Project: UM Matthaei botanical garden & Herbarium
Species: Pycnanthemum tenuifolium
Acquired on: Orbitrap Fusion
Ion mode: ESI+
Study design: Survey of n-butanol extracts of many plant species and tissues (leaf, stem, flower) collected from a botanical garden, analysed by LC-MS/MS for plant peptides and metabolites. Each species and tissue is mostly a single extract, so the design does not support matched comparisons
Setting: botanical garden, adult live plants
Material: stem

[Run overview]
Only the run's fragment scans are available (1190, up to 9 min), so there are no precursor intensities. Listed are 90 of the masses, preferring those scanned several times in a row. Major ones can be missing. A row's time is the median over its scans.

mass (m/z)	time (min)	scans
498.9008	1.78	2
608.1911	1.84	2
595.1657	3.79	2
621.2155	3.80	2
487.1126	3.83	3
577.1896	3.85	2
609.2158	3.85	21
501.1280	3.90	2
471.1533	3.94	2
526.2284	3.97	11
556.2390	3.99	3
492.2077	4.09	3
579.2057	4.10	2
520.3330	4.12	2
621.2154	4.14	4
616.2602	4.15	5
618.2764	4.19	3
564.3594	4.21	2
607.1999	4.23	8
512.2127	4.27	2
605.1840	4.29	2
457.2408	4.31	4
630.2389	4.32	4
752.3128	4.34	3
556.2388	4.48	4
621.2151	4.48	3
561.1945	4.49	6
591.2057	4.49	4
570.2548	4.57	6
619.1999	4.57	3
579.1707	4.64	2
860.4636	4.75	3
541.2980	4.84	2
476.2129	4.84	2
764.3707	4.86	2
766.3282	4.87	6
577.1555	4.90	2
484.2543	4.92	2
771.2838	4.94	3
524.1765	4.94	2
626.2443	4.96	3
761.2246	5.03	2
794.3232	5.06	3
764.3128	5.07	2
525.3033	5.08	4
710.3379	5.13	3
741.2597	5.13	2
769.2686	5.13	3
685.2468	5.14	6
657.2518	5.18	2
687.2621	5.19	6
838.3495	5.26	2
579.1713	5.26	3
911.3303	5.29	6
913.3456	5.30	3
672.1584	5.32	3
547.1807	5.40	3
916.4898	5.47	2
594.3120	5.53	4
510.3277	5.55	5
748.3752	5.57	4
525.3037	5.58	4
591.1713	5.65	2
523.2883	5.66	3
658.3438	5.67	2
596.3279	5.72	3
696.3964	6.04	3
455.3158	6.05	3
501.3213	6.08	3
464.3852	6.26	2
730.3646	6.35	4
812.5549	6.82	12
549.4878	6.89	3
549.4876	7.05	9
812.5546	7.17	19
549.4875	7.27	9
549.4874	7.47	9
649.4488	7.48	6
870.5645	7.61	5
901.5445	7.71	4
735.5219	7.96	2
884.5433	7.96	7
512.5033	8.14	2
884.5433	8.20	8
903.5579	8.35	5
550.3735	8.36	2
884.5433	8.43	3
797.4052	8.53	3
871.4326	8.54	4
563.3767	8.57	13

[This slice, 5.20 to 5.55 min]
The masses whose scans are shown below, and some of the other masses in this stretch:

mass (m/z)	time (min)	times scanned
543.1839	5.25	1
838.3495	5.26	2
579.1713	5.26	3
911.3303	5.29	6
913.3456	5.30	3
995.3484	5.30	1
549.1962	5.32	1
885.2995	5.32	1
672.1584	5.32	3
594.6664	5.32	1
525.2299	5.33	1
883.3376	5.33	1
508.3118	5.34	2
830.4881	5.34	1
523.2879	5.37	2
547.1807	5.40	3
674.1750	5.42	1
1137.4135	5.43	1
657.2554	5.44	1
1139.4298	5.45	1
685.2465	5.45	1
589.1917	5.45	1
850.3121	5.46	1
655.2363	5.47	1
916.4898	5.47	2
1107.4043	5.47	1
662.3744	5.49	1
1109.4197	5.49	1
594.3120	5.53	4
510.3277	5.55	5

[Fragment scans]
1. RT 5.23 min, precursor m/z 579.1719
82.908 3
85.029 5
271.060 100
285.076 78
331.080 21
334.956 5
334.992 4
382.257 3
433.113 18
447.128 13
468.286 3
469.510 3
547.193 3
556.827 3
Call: Likely formula C27H30O14 ([M+H]+, ion C27H31O14+).
Peak formulas, by exact mass: m/z 85.029 C4H5O2+; m/z 271.060 C15H11O5+; m/z 285.076 C16H13O5+; m/z 331.080 C17H15O7+; m/z 433.113 C21H21O10+; m/z 447.128 C22H23O10+

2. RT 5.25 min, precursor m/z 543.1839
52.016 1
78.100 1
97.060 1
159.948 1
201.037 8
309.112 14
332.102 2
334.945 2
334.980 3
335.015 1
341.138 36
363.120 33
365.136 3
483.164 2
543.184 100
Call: Likely formula C26H32O11 ([M+Na]+, ion C26H32NaO11+).
Peak formulas, by exact mass: m/z 201.037 C6H10NaO6+; m/z 309.112 C19H17O4+; m/z 341.138 C20H21O5+; m/z 363.120 C20H20NaO5+; m/z 365.136 C20H22NaO5+; m/z 543.184 C26H32NaO11+ precursor

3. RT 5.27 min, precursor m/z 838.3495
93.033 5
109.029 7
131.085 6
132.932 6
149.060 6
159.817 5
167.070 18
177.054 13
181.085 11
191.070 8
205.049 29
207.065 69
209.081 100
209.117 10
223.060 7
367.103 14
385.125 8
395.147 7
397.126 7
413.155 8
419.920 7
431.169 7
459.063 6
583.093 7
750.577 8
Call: Fragments with one fitting formula: 131.085 C10H11+, 109.029 C6H5O2+.

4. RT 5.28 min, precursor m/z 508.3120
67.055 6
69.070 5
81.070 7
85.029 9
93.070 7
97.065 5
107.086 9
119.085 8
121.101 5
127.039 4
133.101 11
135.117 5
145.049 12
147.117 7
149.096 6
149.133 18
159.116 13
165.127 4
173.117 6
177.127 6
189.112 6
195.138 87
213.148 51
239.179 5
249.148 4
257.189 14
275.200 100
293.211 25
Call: Likely formula C24H42O10 ([M+NH4]+, ion C24H46NO10+). Class: Fatty Acyls.
Peak formulas, by exact mass: m/z 67.055 C5H7+; m/z 69.070 C5H9+; m/z 81.070 C6H9+; m/z 85.029 C4H5O2+; m/z 93.070 C7H9+; m/z 97.065 C6H9O+; m/z 107.086 C8H11+; m/z 119.085 C9H11+; m/z 121.101 C9H13+; m/z 127.039 C6H7O3+; m/z 133.101 C10H13+; m/z 135.117 C10H15+; m/z 145.049 C6H9O4+; m/z 147.117 C11H15+; m/z 149.096 C10H13O+; m/z 149.133 C11H17+; m/z 159.116 C12H15+; m/z 165.127 C11H17O+; m/z 173.117 C9H17O3+; m/z 177.127 C12H17O+; m/z 189.112 C9H17O4+; m/z 195.138 C12H19O2+; m/z 213.148 C12H21O3+; m/z 239.179 C18H23+; m/z 249.148 C15H21O3+; m/z 257.189 C18H25O+; m/z 275.200 C18H27O2+

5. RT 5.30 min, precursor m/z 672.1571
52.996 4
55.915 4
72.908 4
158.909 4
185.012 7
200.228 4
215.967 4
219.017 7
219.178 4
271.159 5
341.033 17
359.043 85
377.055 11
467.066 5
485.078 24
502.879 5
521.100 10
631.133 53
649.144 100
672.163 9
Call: Ion formula probably C31H30NO16+. Another ion of the same compound would help confirm this.

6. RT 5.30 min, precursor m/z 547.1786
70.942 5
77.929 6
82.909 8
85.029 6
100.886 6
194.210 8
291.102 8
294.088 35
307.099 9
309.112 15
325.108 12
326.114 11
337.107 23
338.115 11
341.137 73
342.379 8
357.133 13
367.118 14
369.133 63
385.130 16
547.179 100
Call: Ion formula probably C27H31O12+.
Peak formulas, by exact mass: m/z 85.029 C4H5O2+; m/z 291.102 C19H15O3+; m/z 294.088 C18H14O4+•; m/z 309.112 C19H17O4+; m/z 325.108 C19H17O5+; m/z 326.114 C19H18O5+•; m/z 337.107 C20H17O5+; m/z 338.115 C20H18O5+•; m/z 341.137 C20H21O5+; m/z 357.133 C20H21O6+; m/z 367.118 C21H19O6+; m/z 369.133 C21H21O6+; m/z 385.130 C21H21O7+; m/z 547.179 C27H31O12+ precursor

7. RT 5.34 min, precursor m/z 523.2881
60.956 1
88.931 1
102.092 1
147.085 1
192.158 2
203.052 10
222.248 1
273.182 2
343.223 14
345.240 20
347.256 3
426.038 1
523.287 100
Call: Likely formula C26H44O9 ([M+Na]+, ion C26H44NaO9+).
Peak formulas, by exact mass: m/z 203.052 C6H12NaO6+; m/z 273.182 C16H26NaO2+; m/z 343.223 C20H32NaO3+; m/z 345.240 C20H34NaO3+; m/z 347.256 C20H36NaO3+; m/z 523.287 C26H44NaO9+ precursor

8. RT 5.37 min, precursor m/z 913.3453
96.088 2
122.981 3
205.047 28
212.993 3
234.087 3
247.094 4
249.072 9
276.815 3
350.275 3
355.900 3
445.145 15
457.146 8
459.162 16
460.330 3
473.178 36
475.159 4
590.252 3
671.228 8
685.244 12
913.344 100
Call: Ion formula probably C41H57N2O21+. Another ion of the same compound would help confirm this.
Peak formulas, by exact mass: m/z 247.094 C9H15N2O6+; m/z 249.072 C8H13N2O7+; m/z 459.162 C19H27N2O11+; m/z 473.178 C20H29N2O11+; m/z 475.159 C24H27O10+; m/z 671.228 C29H39N2O16+; m/z 685.244 C30H41N2O16+; m/z 913.344 C41H57N2O21+ precursor

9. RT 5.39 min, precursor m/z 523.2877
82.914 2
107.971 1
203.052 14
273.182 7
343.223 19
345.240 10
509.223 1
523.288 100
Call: Likely formula C26H44O9 ([M+Na]+, ion C26H44NaO9+).
Peak formulas, by exact mass: m/z 203.052 C6H12NaO6+; m/z 273.182 C16H26NaO2+; m/z 343.223 C20H32NaO3+; m/z 345.240 C20H34NaO3+; m/z 523.288 C26H44NaO9+ precursor

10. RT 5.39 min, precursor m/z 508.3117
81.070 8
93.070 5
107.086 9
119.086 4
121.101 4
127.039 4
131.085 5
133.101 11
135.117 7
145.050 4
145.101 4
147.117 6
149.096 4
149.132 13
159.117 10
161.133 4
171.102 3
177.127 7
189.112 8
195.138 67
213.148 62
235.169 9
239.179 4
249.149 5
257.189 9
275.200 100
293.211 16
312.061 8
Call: Likely formula C24H42O10 ([M+NH4]+, ion C24H46NO10+). Class: Fatty Acyls.
Peak formulas, by exact mass: m/z 81.070 C6H9+; m/z 93.070 C7H9+; m/z 107.086 C8H11+; m/z 131.085 C10H11+; m/z 133.101 C10H13+; m/z 135.117 C10H15+; m/z 147.117 C11H15+; m/z 149.096 C10H13O+; m/z 149.132 C11H17+; m/z 159.117 C12H15+; m/z 177.127 C12H17O+; m/z 189.112 C9H17O4+; m/z 195.138 C12H19O2+; m/z 213.148 C12H21O3+; m/z 235.169 C15H23O2+; m/z 249.149 C15H21O3+; m/z 257.189 C18H25O+; m/z 275.200 C18H27O2+

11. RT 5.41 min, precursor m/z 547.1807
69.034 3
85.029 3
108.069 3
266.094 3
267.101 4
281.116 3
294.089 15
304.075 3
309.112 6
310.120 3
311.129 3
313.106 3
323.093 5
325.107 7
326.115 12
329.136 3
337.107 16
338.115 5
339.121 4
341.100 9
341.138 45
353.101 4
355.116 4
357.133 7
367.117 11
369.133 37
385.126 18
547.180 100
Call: Ion formula probably C27H31O12+.
Peak formulas, by exact mass: m/z 69.034 C4H5O+; m/z 85.029 C4H5O2+; m/z 267.101 C17H15O3+; m/z 281.116 C18H17O3+; m/z 294.089 C18H14O4+•; m/z 309.112 C19H17O4+; m/z 311.129 C19H19O4+; m/z 313.106 C18H17O5+; m/z 323.093 C19H15O5+; m/z 325.107 C19H17O5+; m/z 326.115 C19H18O5+•; m/z 337.107 C20H17O5+; m/z 338.115 C20H18O5+•; m/z 339.121 C20H19O5+; m/z 341.138 C20H21O5+; m/z 353.101 C20H17O6+; m/z 357.133 C20H21O6+; m/z 367.117 C21H19O6+; m/z 369.133 C21H21O6+; m/z 547.180 C27H31O12+ precursor

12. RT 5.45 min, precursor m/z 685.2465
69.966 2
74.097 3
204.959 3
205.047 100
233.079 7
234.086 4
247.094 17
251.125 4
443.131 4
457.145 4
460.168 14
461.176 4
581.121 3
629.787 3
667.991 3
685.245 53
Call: Likely formula C33H42O14 ([M+Na]+, ion C33H42NaO14+).
Peak formulas, by exact mass: m/z 205.047 C9H10NaO4+; m/z 233.079 C11H14NaO4+; m/z 247.094 C12H16NaO4+; m/z 443.131 C21H24NaO9+; m/z 685.245 C33H42NaO14+ precursor

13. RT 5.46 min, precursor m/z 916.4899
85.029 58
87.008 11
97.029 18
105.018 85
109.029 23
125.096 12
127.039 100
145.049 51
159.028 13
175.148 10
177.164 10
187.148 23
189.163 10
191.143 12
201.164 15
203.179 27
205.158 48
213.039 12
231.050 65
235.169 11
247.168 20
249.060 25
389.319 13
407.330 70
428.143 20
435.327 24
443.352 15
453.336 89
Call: Likely formula C45H70O18 ([M+NH4]+, ion C45H74NO18+).
Peak formulas, by exact mass: m/z 85.029 C4H5O2+; m/z 87.008 C3H3O3+; m/z 97.029 C5H5O2+; m/z 105.018 C3H5O4+; m/z 109.029 C6H5O2+; m/z 125.096 C8H13O+; m/z 127.039 C6H7O3+; m/z 145.049 C6H9O4+; m/z 159.028 C6H7O5+; m/z 175.148 C13H19+; m/z 177.164 C13H21+; m/z 187.148 C14H19+; m/z 189.163 C14H21+; m/z 191.143 C13H19O+; m/z 201.164 C15H21+; m/z 203.179 C15H23+; m/z 205.158 C14H21O+; m/z 213.039 C9H9O6+; m/z 231.050 C9H11O7+; m/z 235.169 C15H23O2+; m/z 247.168 C16H23O2+; m/z 249.060 C9H13O8+; m/z 389.319 C29H41+; m/z 407.330 C29H43O+; m/z 428.143 C33H18N+; m/z 435.327 C30H43O2+; m/z 443.352 C29H47O3+; m/z 453.336 C30H45O3+

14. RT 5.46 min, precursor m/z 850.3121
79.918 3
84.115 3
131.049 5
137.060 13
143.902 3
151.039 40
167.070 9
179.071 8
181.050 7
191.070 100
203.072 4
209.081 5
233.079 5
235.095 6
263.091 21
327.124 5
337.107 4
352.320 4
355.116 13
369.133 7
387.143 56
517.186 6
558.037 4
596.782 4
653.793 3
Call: Likely formula C40H48O19 ([M+NH4]+, ion C40H52NO19+). A better scan would help confirm this.
Peak formulas, by exact mass: m/z 131.049 C9H7O+; m/z 137.060 C8H9O2+; m/z 151.039 C8H7O3+; m/z 167.070 C9H11O3+; m/z 179.071 C10H11O3+; m/z 181.050 C9H9O4+; m/z 191.070 C11H11O3+; m/z 209.081 C11H13O4+; m/z 263.091 C14H15O5+; m/z 327.124 C19H19O5+; m/z 337.107 C20H17O5+; m/z 369.133 C21H21O6+; m/z 387.143 C21H23O7+; m/z 517.186 C30H29O8+

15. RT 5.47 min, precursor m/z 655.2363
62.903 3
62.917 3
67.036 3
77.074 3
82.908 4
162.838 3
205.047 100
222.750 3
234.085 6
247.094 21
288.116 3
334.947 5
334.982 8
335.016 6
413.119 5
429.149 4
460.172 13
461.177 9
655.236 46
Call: Ion formula probably C32H40NaO13+.
Peak formulas, by exact mass: m/z 205.047 C9H10NaO4+; m/z 247.094 C12H16NaO4+; m/z 413.119 C20H22NaO8+; m/z 461.177 C22H30NaO9+; m/z 655.236 C32H40NaO13+ precursor

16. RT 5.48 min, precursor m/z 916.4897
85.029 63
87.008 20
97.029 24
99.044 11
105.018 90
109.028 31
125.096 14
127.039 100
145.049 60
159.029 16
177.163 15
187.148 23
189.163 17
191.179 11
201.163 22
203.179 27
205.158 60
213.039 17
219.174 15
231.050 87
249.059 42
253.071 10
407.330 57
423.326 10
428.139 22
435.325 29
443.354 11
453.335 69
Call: Composition C45H74NO18+; not identified further.
Peak formulas, by exact mass: m/z 85.029 C4H5O2+; m/z 87.008 C3H3O3+; m/z 97.029 C5H5O2+; m/z 99.044 C5H7O2+; m/z 105.018 C3H5O4+; m/z 109.028 C6H5O2+; m/z 125.096 C8H13O+; m/z 127.039 C6H7O3+; m/z 145.049 C6H9O4+; m/z 159.029 C6H7O5+; m/z 177.163 C13H21+; m/z 187.148 C14H19+; m/z 189.163 C14H21+; m/z 191.179 C14H23+; m/z 201.163 C15H21+; m/z 203.179 C15H23+; m/z 205.158 C14H21O+; m/z 213.039 C9H9O6+; m/z 219.174 C15H23O+; m/z 231.050 C9H11O7+; m/z 253.071 C12H13O6+; m/z 407.330 C29H43O+; m/z 423.326 C29H43O2+; m/z 428.139 C15H26NO13+; m/z 435.325 C30H43O2+; m/z 443.354 C29H47O3+; m/z 453.335 C30H45O3+

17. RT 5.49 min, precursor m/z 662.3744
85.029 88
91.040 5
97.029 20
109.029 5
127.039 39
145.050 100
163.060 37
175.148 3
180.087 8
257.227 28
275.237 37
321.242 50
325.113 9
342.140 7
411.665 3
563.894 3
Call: Likely formula C32H52O13 ([M+NH4]+, ion C32H56NO13+).
Peak formulas, by exact mass: m/z 85.029 C4H5O2+; m/z 91.040 C3H7O3+; m/z 97.029 C5H5O2+; m/z 109.029 C6H5O2+; m/z 127.039 C6H7O3+; m/z 145.050 C6H9O4+; m/z 163.060 C6H11O5+; m/z 180.087 C6H14NO5+; m/z 257.227 C19H29+; m/z 275.237 C19H31O+; m/z 321.242 C20H33O3+; m/z 325.113 C12H21O10+; m/z 342.140 C12H24NO10+

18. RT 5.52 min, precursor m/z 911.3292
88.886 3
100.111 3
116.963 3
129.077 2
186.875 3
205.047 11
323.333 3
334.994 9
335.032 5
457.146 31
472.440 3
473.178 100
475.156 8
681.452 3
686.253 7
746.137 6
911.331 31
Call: Ion formula probably C41H60KO20+. Another ion of the same compound would help confirm this.
Peak formulas, by exact mass: m/z 205.047 C6H14KO5+; m/z 335.032 C17H12KO5+; m/z 457.146 C19H30KO10+; m/z 473.178 C20H34KO10+; m/z 911.331 C41H60KO20+ precursor

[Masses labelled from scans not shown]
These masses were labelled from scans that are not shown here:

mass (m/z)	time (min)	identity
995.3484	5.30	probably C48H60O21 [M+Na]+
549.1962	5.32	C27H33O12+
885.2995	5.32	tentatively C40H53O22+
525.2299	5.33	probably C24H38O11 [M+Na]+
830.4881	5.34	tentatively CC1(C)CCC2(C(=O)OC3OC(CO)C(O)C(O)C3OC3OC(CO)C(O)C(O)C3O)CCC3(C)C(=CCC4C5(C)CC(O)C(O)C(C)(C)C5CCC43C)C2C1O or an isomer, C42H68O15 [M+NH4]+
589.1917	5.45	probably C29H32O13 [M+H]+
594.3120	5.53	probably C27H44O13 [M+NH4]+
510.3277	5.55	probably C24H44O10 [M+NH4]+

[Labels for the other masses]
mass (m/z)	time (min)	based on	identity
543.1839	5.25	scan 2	probably C26H32O11 [M+Na]+
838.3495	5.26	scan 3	unknown
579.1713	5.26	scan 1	probably C27H30O14 [M+H]+
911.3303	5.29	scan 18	tentatively C41H60KO20+
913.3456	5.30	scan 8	tentatively C41H57N2O21+
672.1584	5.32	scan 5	tentatively C31H30NO16+
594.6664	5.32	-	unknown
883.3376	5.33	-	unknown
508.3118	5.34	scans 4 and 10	probably C24H42O10 [M+NH4]+
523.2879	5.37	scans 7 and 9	probably C26H44O9 [M+Na]+
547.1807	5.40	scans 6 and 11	tentatively C27H31O12+
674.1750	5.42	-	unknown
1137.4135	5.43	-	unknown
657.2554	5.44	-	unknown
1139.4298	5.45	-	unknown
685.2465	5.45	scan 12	probably C33H42O14 [M+Na]+
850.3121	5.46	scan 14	probably C40H48O19 [M+NH4]+
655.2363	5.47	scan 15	tentatively C32H40NaO13+
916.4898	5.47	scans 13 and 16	probably C45H70O18 [M+NH4]+
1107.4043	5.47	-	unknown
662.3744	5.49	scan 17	probably C32H52O13 [M+NH4]+
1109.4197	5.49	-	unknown